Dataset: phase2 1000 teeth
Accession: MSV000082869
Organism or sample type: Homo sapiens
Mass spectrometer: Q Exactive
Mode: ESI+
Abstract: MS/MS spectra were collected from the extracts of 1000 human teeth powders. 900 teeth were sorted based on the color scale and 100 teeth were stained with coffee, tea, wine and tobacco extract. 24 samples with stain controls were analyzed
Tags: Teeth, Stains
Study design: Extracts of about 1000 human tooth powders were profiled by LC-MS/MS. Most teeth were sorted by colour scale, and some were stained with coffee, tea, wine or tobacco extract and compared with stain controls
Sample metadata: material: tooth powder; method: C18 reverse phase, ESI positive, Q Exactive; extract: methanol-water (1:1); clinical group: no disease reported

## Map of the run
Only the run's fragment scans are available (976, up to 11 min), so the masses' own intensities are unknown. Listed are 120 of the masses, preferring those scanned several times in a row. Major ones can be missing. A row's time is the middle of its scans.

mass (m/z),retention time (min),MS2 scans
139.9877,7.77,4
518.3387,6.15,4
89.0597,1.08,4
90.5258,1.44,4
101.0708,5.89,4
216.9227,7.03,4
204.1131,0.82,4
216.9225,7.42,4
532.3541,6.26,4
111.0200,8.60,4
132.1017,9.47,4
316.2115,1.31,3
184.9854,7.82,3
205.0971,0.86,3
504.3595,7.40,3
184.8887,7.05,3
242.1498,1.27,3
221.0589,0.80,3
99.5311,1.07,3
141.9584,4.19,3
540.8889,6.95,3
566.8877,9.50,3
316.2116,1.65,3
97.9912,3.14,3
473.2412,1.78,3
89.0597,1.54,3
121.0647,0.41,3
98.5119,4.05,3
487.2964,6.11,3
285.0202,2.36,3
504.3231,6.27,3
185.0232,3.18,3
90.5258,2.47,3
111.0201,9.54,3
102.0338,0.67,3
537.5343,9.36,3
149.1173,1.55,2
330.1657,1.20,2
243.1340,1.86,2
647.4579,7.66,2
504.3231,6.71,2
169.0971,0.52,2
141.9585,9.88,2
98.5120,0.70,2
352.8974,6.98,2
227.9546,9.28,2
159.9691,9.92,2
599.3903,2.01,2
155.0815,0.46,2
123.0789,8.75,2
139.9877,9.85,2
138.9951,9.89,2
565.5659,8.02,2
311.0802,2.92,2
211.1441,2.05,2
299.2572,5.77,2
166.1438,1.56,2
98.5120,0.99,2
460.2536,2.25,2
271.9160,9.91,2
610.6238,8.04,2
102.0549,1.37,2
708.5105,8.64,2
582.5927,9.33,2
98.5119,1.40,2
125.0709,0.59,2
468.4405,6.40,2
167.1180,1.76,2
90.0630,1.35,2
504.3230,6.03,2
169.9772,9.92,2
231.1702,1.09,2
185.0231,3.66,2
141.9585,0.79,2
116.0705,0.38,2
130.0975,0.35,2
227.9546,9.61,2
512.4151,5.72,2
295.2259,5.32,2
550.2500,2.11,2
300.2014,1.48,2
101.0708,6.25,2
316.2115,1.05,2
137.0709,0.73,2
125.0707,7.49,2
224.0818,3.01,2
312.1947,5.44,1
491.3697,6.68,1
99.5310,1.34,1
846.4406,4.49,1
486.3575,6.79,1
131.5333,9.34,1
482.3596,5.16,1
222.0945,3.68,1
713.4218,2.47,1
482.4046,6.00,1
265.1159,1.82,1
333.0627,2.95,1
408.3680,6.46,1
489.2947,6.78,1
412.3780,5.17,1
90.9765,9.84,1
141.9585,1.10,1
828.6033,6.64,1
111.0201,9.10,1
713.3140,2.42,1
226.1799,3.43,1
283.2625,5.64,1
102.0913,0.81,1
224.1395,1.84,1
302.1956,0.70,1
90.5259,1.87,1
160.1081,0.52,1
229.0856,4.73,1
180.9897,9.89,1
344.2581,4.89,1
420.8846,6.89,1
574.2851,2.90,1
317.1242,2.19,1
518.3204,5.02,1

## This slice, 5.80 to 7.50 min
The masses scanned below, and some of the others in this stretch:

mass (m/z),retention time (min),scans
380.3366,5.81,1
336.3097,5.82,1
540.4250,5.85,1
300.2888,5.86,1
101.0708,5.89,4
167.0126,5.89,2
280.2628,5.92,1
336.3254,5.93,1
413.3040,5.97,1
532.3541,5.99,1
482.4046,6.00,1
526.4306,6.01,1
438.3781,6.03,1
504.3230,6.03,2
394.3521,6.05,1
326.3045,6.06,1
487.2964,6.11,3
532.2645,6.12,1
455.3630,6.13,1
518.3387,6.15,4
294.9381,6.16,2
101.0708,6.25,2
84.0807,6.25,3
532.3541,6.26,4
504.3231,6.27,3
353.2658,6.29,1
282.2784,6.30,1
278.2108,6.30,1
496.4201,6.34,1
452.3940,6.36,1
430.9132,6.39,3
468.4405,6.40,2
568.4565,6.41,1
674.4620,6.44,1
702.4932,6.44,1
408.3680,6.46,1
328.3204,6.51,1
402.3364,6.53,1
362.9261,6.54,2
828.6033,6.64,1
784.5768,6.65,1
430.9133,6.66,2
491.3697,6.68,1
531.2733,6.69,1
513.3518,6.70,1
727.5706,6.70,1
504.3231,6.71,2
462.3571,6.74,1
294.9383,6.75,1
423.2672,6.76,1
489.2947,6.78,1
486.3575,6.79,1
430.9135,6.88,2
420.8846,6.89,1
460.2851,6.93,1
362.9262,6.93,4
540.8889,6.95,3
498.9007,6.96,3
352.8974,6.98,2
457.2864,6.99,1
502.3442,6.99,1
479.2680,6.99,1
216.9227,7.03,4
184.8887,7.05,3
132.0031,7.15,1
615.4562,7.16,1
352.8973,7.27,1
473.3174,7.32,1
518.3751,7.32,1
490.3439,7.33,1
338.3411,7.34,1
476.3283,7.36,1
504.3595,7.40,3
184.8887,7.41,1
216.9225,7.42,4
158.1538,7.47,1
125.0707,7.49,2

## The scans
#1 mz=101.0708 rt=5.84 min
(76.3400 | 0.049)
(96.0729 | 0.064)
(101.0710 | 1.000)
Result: Best ion formula, uncertain: C4H9N2O+. This scan alone may not settle the call.

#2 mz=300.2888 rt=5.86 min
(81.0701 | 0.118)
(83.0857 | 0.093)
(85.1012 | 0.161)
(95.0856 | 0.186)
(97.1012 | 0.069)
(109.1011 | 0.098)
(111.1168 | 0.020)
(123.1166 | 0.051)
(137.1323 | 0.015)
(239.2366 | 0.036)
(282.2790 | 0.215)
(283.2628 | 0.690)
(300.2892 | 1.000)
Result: [M+H]+ of C18H37NO2; probably Palmitoylethanolamide, CCCCCCCCCCCCCCCC(=O)NCCO or a near isomer. Confidence 0.76. Likely class: Organonitrogen compounds.
Annotated peaks:
  m/z 81.0701 C6H9+
  m/z 83.0857 C6H11+
  m/z 85.1012 C6H13+
  m/z 95.0856 C7H11+
  m/z 97.1012 C7H13+
  m/z 109.1011 C8H13+
  m/z 123.1166 C9H15+
  m/z 239.2366 C16H31O+ (loss of C2H7NO)
  m/z 282.2790 C18H36NO+ (loss of H2O)
  m/z 283.2628 C18H35O2+ (loss of NH3)
  m/z 300.2892 C18H38NO2+ precursor

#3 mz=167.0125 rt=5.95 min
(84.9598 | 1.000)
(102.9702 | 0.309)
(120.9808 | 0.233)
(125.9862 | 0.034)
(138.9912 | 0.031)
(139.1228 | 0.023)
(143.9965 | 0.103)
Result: Reads as inorganic or metal-containing ion. Confidence 0.80.

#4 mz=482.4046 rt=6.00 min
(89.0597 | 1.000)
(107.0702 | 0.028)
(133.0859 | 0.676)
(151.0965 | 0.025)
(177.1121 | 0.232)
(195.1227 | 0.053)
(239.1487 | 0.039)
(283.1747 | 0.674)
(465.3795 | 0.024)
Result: Likely formula C25H52O7 ([M+NH4]+, ion C25H56NO7+). Confidence 0.89. Likely class: Organooxygen compounds.
Annotated peaks:
  m/z 195.1227 C8H19O5+
  m/z 283.1747 C12H27O7+
Structure candidates for C25H52O7 [M+NH4]+, most likely first:
  CCCCCCCCCCCCCOCCOCCOCCOCCOCCOCCO 0.27
  CCCCCCCCCCCC(C)OCCOCCOCCOCCOCCOCCO (in silico) 0.08
  none of these 0.65

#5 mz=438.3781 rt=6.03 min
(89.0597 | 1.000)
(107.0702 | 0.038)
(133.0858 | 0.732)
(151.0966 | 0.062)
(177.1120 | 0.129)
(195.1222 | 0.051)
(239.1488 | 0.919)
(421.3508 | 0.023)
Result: Likely formula C23H48O6 ([M+NH4]+, ion C23H52NO6+). Confidence 0.89. Likely class: Organooxygen compounds.
Annotated peaks:
  m/z 151.0966 C6H15O4+
  m/z 195.1222 C8H19O5+
  m/z 239.1488 C10H23O6+
Structure candidates for C23H48O6 [M+NH4]+, most likely first:
  2-[2-[2-[2-(2-tridecoxyethoxy)ethoxy]ethoxy]ethoxy]ethanol, CCCCCCCCCCCCCOCCOCCOCCOCCOCCO 0.20
  CCCCCCCCCCCC(C)OCCOCCOCCOCCOCCO (in silico) 0.11
  none of these 0.69

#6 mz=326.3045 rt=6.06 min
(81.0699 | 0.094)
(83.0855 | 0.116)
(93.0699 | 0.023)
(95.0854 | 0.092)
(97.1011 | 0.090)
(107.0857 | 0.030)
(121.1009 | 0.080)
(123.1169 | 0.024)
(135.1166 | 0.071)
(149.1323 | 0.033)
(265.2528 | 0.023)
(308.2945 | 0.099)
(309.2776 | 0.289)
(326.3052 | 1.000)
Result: Tentatively the lipid NAE 18:1 (C20H39NO2, [M+H]+). Confidence 0.52.
Annotated peaks:
  m/z 81.0699 C6H9+
  m/z 83.0855 C6H11+
  m/z 93.0699 C7H9+
  m/z 95.0854 C7H11+
  m/z 97.1011 C7H13+
  m/z 107.0857 C8H11+
  m/z 121.1009 C9H13+
  m/z 123.1169 C9H15+
  m/z 135.1166 C10H15+
  m/z 149.1323 C11H17+
  m/z 265.2528 C18H33O+ (loss of C2H7NO)
  m/z 308.2945 C20H38NO+ (loss of H2O)
  m/z 309.2776 C20H37O2+ (loss of NH3)
  m/z 326.3052 C20H40NO2+ precursor

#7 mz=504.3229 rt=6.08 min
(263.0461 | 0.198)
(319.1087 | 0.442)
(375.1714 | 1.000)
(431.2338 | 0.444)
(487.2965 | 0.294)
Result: Tentatively CC(C)(C)c1cc2c(c(C(C)(C)C)c1)OP(=O)(O)Oc1c(cc(C(C)(C)C)cc1C(C)(C)C)C2 (C29H43O4P, [M+NH4]+). Confidence 0.63.
Annotated peaks:
  m/z 263.0461 C13H12O4P+
  m/z 319.1087 C17H20O4P+
  m/z 375.1714 C21H28O4P+
  m/z 431.2338 C25H36O4P+ (loss of C4H11N)
  m/z 487.2965 C29H44O4P+ (loss of NH3)
Structure candidates for C29H43O4P [M+NH4]+, most likely first:
  CC(C)(C)c1cc2c(c(C(C)(C)C)c1)OP(=O)(O)Oc1c(cc(C(C)(C)C)cc1C(C)(C)C)C2 0.63
  none of these 0.37

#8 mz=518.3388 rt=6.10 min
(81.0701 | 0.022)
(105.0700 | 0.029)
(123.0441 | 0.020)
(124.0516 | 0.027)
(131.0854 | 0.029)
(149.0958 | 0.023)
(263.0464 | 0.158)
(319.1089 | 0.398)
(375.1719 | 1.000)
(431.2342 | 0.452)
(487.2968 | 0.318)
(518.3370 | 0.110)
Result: Losses from the precursor: CH5N to 487.2968. Formula candidates: C30H49NO4P+, score 0.29. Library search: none.

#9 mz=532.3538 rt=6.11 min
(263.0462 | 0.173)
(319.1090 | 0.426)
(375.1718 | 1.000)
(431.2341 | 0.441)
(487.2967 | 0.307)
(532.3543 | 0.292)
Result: Losses from the precursor: C2H7N to 487.2967. Formula candidates: C31H51NO4P+, score 0.39. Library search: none.

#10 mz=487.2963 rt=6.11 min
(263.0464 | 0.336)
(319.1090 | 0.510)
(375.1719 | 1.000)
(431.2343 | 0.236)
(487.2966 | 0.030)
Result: Appears at about the same time as scan 7, and the two masses fit one molecule, C29H43O4P, as [M+NH4]+ there and [M+H]+ here. Tentatively CC(C)(C)c1cc2c(c(C(C)(C)C)c1)OP(=O)(O)Oc1c(cc(C(C)(C)C)cc1C(C)(C)C)C2 (C29H43O4P, [M+H]+). Confidence 0.54. Likely class: Organic phosphoric acids and derivatives.
Annotated peaks:
  m/z 263.0464 C13H12O4P+
  m/z 319.1090 C17H20O4P+
  m/z 375.1719 C21H28O4P+
  m/z 431.2343 C25H36O4P+ (loss of C4H8)
  m/z 487.2966 C29H44O4P+ precursor
Structure candidates for C29H43O4P [M+H]+, most likely first:
  CC(C)(C)c1cc2c(c(C(C)(C)C)c1)OP(=O)(O)Oc1c(cc(C(C)(C)C)cc1C(C)(C)C)C2 0.54
  CC(C)(C)c1ccc2c(C(C)(C)C)c1Cc1c(C(C)(C)C)ccc(c1C(C)(C)C)OP(=O)(O)O2 0.04
  COP1(=O)Oc2c(cc(C(C)(C)C)cc2C(C)(C)C)-c2cc(C(C)(C)C)cc(C(C)(C)C)c2O1 0.04
  CC(C)(C)c1cc2c(c(C(C)(C)C)c1)Cc1c(cc(C(C)(C)C)cc1C(C)(C)C)OP(=O)(O)O2 0.04
  none of these 0.34

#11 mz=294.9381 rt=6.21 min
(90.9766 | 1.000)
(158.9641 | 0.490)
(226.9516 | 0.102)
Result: Reads as salt cluster ion. Confidence 0.80.

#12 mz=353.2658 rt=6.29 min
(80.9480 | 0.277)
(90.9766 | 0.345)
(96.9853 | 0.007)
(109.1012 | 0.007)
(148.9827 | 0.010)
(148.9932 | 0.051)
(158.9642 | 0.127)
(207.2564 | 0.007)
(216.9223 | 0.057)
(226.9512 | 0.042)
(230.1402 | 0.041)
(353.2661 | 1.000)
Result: Composition C19H38NaO4+; not identified further. This scan alone may not settle the call.

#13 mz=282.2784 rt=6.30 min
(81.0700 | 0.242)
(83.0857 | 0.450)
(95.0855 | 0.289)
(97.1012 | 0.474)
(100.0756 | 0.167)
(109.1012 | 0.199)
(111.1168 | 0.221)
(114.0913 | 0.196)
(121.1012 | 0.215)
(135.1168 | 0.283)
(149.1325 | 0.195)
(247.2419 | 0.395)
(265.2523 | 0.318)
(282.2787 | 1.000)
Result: Tentatively the lipid FA 18:1 amide (C18H35NO, [M+H]+). Confidence 0.52.
Annotated peaks:
  m/z 81.0700 C6H9+
  m/z 83.0857 C6H11+
  m/z 95.0855 C7H11+
  m/z 97.1012 C7H13+
  m/z 100.0756 C5H10NO+
  m/z 109.1012 C8H13+
  m/z 111.1168 C8H15+
  m/z 114.0913 C6H12NO+
  m/z 121.1012 C9H13+
  m/z 135.1168 C10H15+
  m/z 149.1325 C11H17+
  m/z 247.2419 C18H31+ (loss of H2O + NH3)
  m/z 265.2523 C18H33O+ (loss of NH3)
  m/z 282.2787 C18H36NO+ precursor

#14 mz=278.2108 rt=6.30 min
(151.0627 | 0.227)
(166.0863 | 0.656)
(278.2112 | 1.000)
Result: [M+H]+ of C17H27NO2; probably 2-Ethylhexyl 4-(dimethylamino)benzoate, CCCCC(CC)COC(=O)c1ccc(N(C)C)cc1 or a near isomer. Confidence 0.81. Likely class: Benzene and substituted derivatives.
Annotated peaks:
  m/z 151.0627 C8H9NO2+•
  m/z 166.0863 C9H12NO2+
  m/z 278.2112 C17H28NO2+ precursor
Structure candidates for C17H27NO2 [M+H]+, most likely first:
  2-Ethylhexyl 4-(dimethylamino)benzoate, CCCCC(CC)COC(=O)c1ccc(N(C)C)cc1 0.30
  octyl 4-(dimethylamino)benzoate, CCCCCCCCOC(=O)c1ccc(N(C)C)cc1 0.06
  none of these 0.64

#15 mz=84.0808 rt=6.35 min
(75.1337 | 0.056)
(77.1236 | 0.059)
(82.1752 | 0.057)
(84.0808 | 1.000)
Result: Composition C5H10N+; not identified further. This scan alone may not settle the call.

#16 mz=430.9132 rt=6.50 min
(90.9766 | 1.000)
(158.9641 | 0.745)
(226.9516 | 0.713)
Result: Reads as salt cluster ion. Confidence 0.84.

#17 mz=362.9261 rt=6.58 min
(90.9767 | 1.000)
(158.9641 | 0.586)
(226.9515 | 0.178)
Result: Reads as salt cluster ion. Confidence 0.94.

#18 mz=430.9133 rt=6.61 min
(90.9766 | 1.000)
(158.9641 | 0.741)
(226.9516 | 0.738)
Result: Reads as salt cluster ion. Confidence 0.84.

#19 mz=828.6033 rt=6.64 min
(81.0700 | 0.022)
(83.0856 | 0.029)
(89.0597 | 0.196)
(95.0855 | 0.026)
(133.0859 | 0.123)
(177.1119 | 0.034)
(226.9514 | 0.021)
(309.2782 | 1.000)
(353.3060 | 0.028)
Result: [M+NH4]+ of C42H82O14; a weak lead is CCCCCCCCC=CCCCCCCCC(=O)OCCOCCOCCOCCOCCOCCOCCOCCOCCOCCOCCOCCO or something close to it. Confidence 0.68.
Annotated peaks:
  m/z 89.0597 C4H9O2+
  m/z 133.0859 C6H13O3+
  m/z 309.2782 C20H37O2+

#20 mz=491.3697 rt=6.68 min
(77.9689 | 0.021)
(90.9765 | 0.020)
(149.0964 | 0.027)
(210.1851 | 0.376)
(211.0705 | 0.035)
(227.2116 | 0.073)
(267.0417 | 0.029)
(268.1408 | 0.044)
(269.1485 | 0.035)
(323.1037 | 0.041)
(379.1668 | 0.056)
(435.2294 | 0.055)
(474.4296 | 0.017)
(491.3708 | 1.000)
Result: Best ion formula, uncertain: C28H52NaO5+. This scan alone may not settle the call.

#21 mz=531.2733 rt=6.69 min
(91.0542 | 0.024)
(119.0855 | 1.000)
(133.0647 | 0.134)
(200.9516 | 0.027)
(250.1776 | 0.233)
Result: Formula candidates: C33H39O6+, score 0.77; C25H43N2O8S+, score 0.11. If C33H39O6+: peaks explained: 133.0647 C9H9O+, 119.0855 C9H11+. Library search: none.

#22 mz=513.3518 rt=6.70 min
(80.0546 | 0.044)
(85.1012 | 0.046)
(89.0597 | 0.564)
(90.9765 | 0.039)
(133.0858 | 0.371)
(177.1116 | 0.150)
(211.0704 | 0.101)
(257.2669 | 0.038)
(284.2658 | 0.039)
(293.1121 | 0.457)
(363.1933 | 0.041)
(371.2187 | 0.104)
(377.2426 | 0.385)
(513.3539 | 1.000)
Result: Small ions: 133.0858 C6H13O3+, 89.0597 C4H9O2+, 85.1012 C6H13+. Formula: undetermined. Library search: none.

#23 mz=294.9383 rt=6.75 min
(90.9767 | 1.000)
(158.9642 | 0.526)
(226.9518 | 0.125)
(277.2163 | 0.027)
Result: Reads as salt cluster ion. Confidence 0.80.

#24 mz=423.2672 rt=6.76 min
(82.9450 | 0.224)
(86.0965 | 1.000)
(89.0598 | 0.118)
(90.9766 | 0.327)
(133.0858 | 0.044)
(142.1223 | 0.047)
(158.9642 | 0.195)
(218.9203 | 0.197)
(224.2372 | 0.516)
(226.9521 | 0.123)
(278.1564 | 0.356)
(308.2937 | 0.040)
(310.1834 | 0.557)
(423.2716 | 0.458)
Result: Small ions: 89.0598 C4H9O2+, 86.0965 C5H12N+. Formula candidates: C23H39N2O3S+, score 0.29. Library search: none.

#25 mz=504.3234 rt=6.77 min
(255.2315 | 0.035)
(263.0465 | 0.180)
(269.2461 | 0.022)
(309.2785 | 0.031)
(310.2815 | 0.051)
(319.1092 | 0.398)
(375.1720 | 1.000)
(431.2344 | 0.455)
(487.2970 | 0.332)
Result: Tentatively CC(C)(C)c1cc2c(c(C(C)(C)C)c1)OP(=O)(O)Oc1c(cc(C(C)(C)C)cc1C(C)(C)C)C2 (C29H43O4P, [M+NH4]+). Confidence 0.63.
Annotated peaks:
  m/z 263.0465 C13H12O4P+
  m/z 319.1092 C17H20O4P+
  m/z 375.1720 C21H28O4P+
  m/z 431.2344 C25H36O4P+ (loss of C4H11N)
  m/z 487.2970 C29H44O4P+ (loss of NH3)
Structure candidates for C29H43O4P [M+NH4]+, most likely first:
  CC(C)(C)c1cc2c(c(C(C)(C)C)c1)OP(=O)(O)Oc1c(cc(C(C)(C)C)cc1C(C)(C)C)C2 0.63
  none of these 0.37

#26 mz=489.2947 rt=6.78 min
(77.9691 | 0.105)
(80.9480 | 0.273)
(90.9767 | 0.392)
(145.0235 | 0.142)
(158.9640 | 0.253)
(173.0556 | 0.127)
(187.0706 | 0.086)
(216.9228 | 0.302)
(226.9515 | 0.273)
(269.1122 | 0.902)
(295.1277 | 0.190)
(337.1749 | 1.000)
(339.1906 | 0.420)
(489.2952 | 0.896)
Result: Composition C23H47NaO7P+; not identified further. This scan alone may not settle the call.

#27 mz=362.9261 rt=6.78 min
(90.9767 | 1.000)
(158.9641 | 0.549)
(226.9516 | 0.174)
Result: Reads as salt cluster ion. Confidence 0.80.

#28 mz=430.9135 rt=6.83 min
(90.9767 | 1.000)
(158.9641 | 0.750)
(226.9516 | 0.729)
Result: Reads as salt cluster ion. Confidence 0.84.

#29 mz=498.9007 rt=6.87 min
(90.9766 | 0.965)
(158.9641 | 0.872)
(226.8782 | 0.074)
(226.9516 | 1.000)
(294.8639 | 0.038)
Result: Reads as salt cluster ion. Confidence 0.96.

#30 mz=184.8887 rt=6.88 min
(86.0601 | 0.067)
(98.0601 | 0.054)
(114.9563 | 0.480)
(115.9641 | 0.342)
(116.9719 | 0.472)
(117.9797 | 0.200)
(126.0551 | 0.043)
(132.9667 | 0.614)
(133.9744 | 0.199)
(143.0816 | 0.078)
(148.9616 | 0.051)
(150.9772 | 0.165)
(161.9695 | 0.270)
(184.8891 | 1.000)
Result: Reads as inorganic or metal-containing ion. Confidence 0.80.

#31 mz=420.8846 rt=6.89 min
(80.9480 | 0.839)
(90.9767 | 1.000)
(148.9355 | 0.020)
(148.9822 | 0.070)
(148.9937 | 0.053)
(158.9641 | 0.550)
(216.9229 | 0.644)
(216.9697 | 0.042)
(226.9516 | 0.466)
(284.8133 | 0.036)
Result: Reads as inorganic or metal-containing ion. Confidence 0.80.

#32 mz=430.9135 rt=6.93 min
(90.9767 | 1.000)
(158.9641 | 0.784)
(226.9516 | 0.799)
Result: Reads as salt cluster ion. Confidence 0.84.

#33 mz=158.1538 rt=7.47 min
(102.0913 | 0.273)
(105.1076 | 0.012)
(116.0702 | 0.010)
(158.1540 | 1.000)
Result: Likely formula C9H19NO ([M+H]+, ion C9H20NO+). Confidence 0.90.
Annotated peaks:
  m/z 102.0913 C5H12NO+ (loss of C4H8)
  m/z 158.1540 C9H20NO+ precursor

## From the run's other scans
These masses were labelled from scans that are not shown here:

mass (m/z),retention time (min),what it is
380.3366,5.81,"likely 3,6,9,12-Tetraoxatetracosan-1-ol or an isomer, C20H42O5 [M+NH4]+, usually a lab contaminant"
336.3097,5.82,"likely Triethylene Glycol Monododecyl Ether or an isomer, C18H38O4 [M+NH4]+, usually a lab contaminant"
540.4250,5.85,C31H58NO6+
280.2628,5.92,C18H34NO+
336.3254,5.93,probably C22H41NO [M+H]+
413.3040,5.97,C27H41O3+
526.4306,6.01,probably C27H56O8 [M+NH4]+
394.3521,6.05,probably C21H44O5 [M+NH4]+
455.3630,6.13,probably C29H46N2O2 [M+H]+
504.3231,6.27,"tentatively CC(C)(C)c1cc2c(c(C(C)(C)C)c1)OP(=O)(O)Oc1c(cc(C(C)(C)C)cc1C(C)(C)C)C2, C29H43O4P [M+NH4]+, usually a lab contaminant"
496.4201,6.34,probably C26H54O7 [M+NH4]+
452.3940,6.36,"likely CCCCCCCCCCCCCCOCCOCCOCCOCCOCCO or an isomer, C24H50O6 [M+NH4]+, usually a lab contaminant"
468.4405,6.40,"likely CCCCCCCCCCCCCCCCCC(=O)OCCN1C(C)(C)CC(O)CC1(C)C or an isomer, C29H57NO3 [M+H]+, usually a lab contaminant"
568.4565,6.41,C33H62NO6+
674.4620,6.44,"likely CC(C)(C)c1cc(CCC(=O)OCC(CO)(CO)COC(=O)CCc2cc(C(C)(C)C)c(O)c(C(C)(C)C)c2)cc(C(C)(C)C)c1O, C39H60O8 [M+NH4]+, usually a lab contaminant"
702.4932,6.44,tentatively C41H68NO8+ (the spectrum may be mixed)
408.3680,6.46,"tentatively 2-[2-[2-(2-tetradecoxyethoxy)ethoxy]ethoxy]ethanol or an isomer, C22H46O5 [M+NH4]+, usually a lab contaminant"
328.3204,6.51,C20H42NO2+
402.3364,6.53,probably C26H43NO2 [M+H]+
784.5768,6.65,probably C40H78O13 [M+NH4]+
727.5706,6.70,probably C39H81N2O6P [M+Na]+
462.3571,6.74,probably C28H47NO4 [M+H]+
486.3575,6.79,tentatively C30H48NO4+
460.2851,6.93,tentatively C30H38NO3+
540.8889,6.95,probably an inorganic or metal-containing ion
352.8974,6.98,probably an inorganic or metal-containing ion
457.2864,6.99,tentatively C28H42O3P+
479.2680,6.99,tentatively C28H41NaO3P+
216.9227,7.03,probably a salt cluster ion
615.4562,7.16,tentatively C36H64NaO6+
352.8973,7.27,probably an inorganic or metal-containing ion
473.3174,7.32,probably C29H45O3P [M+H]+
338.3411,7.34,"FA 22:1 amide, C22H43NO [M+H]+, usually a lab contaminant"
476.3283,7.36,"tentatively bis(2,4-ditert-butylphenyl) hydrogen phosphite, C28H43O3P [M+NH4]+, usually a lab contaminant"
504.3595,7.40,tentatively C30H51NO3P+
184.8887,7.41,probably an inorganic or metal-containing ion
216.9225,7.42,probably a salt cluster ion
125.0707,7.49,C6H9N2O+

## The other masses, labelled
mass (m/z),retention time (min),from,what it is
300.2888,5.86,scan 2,"likely Palmitoylethanolamide or an isomer, C18H37NO2 [M+H]+"
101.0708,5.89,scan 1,tentatively C4H9N2O+
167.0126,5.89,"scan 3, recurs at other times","probably an inorganic or metal-containing ion (perhaps background, or a peak's tail)"
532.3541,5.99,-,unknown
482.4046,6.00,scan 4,probably C25H52O7 [M+NH4]+
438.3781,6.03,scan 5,probably C23H48O6 [M+NH4]+
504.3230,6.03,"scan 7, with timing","probably [M+NH4]+ of the molecule that gives 487.2964 (C29H43O4P), usually a lab contaminant"
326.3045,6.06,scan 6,"tentatively NAE 18:1, C20H39NO2 [M+H]+"
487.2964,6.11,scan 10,"tentatively CC(C)(C)c1cc2c(c(C(C)(C)C)c1)OP(=O)(O)Oc1c(cc(C(C)(C)C)cc1C(C)(C)C)C2, C29H43O4P [M+H]+, usually a lab contaminant"
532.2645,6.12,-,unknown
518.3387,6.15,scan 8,unknown
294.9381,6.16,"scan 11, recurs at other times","probably a salt cluster ion (perhaps background, or a peak's tail)"
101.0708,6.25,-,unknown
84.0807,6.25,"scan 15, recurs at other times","probably C5H10N+ (perhaps background, or a peak's tail)"
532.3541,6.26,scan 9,unknown
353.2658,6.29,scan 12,probably C19H38NaO4+
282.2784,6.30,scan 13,"tentatively FA 18:1 amide, C18H35NO [M+H]+, usually a lab contaminant"
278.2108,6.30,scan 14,"likely 2-Ethylhexyl 4-(dimethylamino)benzoate or an isomer, C17H27NO2 [M+H]+"
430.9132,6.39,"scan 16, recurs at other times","probably a salt cluster ion (perhaps background, or a peak's tail)"
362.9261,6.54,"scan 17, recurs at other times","probably a salt cluster ion (perhaps background, or a peak's tail)"
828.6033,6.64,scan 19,"tentatively CCCCCCCCC=CCCCCCCCC(=O)OCCOCCOCCOCCOCCOCCOCCOCCOCCOCCOCCOCCO or an isomer, C42H82O14 [M+NH4]+, usually a lab contaminant"
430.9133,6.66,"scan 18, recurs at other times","probably a salt cluster ion (perhaps background, or a peak's tail)"
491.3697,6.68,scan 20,tentatively C28H52NaO5+
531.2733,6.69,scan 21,unknown
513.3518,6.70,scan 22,unknown
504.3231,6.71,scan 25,"tentatively CC(C)(C)c1cc2c(c(C(C)(C)C)c1)OP(=O)(O)Oc1c(cc(C(C)(C)C)cc1C(C)(C)C)C2, C29H43O4P [M+NH4]+, usually a lab contaminant"
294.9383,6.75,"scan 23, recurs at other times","probably a salt cluster ion (perhaps background, or a peak's tail)"
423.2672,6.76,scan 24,unknown
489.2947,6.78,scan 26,probably C23H47NaO7P+
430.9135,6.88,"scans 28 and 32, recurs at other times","probably a salt cluster ion (perhaps background, or a peak's tail)"
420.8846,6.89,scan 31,probably an inorganic or metal-containing ion
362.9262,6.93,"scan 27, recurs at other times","probably a salt cluster ion (perhaps background, or a peak's tail)"
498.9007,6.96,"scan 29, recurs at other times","probably a salt cluster ion (perhaps background, or a peak's tail)"
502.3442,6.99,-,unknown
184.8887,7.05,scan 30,probably an inorganic or metal-containing ion
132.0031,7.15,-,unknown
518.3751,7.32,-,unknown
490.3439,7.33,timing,probably [M+NH4]+ of the molecule that gives 473.3174 (C29H45O3P)
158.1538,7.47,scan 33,probably C9H19NO [M+H]+

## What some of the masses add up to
- At 6.11 min, 2 masses probably come from one molecule, tentatively CC(C)(C)c1cc2c(c(C(C)(C)C)c1)OP(=O)(O)Oc1c(cc(C(C)(C)C)cc1C(C)(C)C)C2 (C29H43O4P), usually a lab contaminant: 487.2964 [M+H]+ and 504.3230 [M+NH4]+.
- At 7.32 min, 2 masses probably come from one molecule, C29H45O3P: 473.3174 [M+H]+ and 490.3439 [M+NH4]+.